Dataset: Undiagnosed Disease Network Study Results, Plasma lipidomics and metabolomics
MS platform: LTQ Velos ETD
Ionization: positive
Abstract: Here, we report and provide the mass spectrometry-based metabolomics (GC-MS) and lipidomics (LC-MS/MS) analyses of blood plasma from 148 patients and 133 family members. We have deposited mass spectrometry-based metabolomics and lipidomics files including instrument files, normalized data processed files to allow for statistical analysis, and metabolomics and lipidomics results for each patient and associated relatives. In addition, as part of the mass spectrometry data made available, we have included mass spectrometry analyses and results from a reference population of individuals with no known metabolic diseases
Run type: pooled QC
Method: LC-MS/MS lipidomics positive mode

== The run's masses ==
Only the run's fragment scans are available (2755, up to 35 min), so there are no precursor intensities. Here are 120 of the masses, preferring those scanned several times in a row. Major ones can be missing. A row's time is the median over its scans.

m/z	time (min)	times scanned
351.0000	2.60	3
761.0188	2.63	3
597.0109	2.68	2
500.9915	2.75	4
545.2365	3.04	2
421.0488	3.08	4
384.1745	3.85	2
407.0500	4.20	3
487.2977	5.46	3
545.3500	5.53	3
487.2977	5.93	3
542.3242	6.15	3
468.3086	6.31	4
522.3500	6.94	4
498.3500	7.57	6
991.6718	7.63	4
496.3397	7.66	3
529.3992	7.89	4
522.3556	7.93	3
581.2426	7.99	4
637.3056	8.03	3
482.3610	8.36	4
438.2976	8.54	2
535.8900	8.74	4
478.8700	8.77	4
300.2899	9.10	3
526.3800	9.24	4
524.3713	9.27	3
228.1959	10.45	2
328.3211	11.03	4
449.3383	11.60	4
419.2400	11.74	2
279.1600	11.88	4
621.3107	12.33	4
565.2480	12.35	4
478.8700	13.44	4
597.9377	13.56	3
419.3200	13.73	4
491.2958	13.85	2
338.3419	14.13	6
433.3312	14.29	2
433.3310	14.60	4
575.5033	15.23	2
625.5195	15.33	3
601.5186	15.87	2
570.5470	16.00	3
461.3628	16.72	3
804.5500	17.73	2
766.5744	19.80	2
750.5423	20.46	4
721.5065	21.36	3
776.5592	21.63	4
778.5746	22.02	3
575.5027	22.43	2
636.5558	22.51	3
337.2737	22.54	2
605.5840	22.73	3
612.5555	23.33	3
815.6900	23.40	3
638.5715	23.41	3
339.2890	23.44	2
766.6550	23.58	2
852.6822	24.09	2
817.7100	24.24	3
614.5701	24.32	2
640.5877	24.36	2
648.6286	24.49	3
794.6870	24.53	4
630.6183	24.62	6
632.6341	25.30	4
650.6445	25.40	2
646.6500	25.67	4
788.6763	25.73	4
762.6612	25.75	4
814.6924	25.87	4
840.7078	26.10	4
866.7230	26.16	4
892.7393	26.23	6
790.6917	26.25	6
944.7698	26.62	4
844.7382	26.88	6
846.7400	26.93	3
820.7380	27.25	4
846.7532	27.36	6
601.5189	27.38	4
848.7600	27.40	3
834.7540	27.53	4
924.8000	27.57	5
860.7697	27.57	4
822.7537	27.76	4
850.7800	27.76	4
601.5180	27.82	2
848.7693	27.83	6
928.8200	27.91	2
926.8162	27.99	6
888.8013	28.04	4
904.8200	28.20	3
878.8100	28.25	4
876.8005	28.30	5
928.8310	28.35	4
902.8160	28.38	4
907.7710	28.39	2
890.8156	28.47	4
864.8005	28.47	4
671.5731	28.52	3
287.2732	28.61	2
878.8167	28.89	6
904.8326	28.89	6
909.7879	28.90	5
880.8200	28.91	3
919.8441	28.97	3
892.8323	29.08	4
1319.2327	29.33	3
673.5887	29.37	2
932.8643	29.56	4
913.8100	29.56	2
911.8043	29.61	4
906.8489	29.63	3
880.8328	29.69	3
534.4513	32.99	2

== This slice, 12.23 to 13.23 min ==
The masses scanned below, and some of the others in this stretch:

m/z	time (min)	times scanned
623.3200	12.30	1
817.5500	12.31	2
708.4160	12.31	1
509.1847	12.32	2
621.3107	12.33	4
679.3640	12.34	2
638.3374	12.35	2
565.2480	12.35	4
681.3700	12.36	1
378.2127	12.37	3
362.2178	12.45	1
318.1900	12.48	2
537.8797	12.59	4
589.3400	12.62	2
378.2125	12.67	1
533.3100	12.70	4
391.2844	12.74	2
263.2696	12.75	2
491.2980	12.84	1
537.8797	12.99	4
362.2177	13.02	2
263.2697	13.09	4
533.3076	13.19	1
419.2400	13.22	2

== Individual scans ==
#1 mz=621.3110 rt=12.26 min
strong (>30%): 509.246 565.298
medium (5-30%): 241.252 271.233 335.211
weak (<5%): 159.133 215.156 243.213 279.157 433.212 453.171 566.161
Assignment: Composition C33H51O7P2+; not identified further. This scan alone may not settle the call. Some main peaks are unassigned, so the spectrum may be mixed.

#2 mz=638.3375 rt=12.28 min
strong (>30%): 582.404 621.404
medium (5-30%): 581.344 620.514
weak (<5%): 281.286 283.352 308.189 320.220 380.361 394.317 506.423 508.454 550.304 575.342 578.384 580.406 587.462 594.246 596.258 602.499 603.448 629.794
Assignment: Tentative composition C33H54NO7P2+. Another ion of the same compound would help confirm this. Some main peaks are unassigned, so the spectrum may be mixed.

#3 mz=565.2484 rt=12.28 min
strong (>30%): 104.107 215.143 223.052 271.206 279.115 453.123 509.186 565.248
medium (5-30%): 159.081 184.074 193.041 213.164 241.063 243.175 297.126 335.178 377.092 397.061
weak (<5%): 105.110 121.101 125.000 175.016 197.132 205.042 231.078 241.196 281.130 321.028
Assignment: Mass differences fit C4H8 to 509.186. Tentative composition C29H43O7P2+.

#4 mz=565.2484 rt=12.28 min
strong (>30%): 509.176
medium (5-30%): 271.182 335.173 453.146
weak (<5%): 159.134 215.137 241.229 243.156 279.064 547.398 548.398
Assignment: No formula scored well. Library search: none.

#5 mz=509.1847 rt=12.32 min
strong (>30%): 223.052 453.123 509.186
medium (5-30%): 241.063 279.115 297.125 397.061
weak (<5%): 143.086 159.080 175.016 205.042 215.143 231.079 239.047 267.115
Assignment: Likely metal adduct ion.

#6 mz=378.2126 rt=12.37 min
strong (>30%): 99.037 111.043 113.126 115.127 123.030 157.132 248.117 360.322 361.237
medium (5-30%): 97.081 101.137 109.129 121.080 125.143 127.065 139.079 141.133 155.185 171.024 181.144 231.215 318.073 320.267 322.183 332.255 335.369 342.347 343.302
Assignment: Tentative composition C17H32NO8+. This scan alone may not settle the call.

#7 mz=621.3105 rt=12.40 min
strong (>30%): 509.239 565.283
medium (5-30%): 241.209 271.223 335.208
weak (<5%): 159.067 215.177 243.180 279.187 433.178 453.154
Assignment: C33H51O7P2+; most likely C33H50O7P2 as [M+H]+. No structure assigned. Class: Benzene and substituted derivatives. This scan alone may not settle the call.
Candidates for C33H50O7P2 [M+H]+, with the chance of each: CC(C)(C)c1ccc(OP2OCC3(CO2)COP(=O)(Oc2ccc(C(C)(C)C)cc2C(C)(C)C)OC3)c(C(C)(C)C)c1 (0.29); CC(C)(C)c1ccc(OP2(=O)OCC3(CO2)COP(=O)(c2ccc(C(C)(C)C)cc2C(C)(C)C)OC3)c(C(C)(C)C)c1 (in silico) (0.03); none of these (0.68)

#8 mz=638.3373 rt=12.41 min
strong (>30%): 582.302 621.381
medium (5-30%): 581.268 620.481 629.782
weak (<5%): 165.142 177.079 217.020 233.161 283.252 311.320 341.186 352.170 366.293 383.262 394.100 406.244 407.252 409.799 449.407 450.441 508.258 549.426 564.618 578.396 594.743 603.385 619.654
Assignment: Tentative composition C33H54NO7P2+. Another ion of the same compound would help confirm this. Some main peaks are unassigned, so the spectrum may be mixed.

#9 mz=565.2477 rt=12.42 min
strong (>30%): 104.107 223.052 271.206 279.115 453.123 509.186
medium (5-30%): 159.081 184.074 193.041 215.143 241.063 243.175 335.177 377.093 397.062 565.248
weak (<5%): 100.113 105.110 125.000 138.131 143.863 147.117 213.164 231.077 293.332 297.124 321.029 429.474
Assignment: Mass differences fit C4H8 to 509.186. By mass alone: 104.107 C5H14NO+. No formula scored well. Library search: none.

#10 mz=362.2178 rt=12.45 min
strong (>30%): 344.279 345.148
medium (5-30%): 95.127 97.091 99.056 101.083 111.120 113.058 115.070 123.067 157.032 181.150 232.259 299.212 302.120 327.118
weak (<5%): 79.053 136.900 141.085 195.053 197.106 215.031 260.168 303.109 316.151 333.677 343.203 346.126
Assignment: Composition C17H32NO7+; not identified further. This scan alone may not settle the call.

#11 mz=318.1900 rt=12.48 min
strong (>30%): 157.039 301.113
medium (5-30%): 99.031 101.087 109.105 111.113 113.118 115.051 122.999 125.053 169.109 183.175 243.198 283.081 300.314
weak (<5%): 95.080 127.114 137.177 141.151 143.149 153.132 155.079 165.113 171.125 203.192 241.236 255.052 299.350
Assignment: Composition C15H28NO6+; not identified further. This scan alone may not settle the call. Some main peaks are unassigned, so the spectrum may be mixed.

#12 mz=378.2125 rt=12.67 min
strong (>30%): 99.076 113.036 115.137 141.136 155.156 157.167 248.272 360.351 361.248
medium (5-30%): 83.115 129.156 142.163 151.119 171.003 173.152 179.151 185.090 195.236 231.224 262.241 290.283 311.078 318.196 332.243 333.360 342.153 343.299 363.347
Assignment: Tentative composition C17H32NO8+. This scan alone may not settle the call. Some main peaks are unassigned, so the spectrum may be mixed.

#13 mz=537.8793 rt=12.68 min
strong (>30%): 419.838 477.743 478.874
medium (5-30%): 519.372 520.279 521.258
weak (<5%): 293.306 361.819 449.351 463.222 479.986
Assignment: Likely inorganic or metal-containing ion. This scan alone may not settle the call.

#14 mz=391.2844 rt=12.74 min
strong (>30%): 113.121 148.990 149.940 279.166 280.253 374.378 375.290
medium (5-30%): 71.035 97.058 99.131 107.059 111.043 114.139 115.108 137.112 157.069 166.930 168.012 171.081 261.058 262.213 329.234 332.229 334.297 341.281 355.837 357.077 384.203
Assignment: Tentative composition C24H39O4+. Some main peaks are unassigned, so the spectrum may be mixed.

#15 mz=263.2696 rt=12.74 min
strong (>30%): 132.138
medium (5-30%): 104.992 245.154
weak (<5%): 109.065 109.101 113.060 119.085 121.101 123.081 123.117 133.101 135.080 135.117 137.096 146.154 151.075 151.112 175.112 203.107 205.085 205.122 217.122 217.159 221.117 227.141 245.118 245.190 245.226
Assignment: Tentative composition C14H35N2O2+.

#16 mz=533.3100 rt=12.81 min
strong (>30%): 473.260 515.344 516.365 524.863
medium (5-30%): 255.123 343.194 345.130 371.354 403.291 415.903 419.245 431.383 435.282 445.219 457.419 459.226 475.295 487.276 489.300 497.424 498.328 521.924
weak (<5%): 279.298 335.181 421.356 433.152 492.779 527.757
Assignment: Tentative composition C30H45O8+. This scan alone may not settle the call.

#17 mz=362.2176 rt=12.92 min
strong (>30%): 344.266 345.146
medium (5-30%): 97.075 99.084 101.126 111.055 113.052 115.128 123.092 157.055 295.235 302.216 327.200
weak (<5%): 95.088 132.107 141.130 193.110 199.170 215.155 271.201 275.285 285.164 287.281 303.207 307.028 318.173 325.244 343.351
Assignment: Composition C17H32NO7+; not identified further. This scan alone may not settle the call.

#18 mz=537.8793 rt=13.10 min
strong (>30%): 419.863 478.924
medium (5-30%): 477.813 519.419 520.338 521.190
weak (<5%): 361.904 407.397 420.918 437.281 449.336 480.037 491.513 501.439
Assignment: Likely inorganic or metal-containing ion.

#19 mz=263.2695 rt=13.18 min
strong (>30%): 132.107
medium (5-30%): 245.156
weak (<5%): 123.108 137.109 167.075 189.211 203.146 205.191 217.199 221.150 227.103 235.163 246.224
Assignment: Tentative composition C14H35N2O2+. This scan alone may not settle the call. Some main peaks are unassigned, so the spectrum may be mixed.

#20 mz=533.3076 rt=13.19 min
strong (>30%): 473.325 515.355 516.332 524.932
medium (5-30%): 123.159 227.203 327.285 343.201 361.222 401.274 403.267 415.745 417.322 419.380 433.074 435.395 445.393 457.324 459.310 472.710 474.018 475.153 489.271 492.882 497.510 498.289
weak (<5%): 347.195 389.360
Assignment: Tentative composition C28H46NaO8+. This scan alone may not settle the call.

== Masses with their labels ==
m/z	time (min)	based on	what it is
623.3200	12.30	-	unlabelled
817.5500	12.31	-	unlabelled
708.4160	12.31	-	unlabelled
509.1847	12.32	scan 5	probably a metal adduct ion
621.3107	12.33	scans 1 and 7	probably C33H50O7P2 [M+H]+
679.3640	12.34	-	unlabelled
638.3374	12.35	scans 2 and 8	tentatively C33H54NO7P2+ (the spectrum may be mixed)
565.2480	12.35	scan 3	tentatively C29H43O7P2+
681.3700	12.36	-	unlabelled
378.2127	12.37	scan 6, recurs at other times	tentatively C17H32NO8+ (perhaps background, or a peak's tail)
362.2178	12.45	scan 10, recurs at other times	probably C17H32NO7+ (perhaps background, or a peak's tail)
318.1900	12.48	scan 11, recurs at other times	probably C15H28NO6+ (the spectrum may be mixed) (perhaps background, or a peak's tail)
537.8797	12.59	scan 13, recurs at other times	probably an inorganic or metal-containing ion (perhaps background, or a peak's tail)
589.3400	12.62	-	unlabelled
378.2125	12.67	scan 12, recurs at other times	tentatively C17H32NO8+ (the spectrum may be mixed) (perhaps background, or a peak's tail)
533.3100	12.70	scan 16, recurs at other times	tentatively C30H45O8+ (perhaps background, or a peak's tail)
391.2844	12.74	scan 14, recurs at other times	tentatively C24H39O4+ (the spectrum may be mixed) (perhaps background, or a peak's tail)
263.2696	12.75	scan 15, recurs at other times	tentatively C14H35N2O2+ (perhaps background, or a peak's tail)
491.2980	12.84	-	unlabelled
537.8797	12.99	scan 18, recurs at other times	probably an inorganic or metal-containing ion (perhaps background, or a peak's tail)
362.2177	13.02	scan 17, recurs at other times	probably C17H32NO7+ (perhaps background, or a peak's tail)
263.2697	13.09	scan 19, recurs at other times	tentatively C14H35N2O2+ (the spectrum may be mixed) (perhaps background, or a peak's tail)
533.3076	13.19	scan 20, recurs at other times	tentatively C28H46NaO8+ (perhaps background, or a peak's tail)
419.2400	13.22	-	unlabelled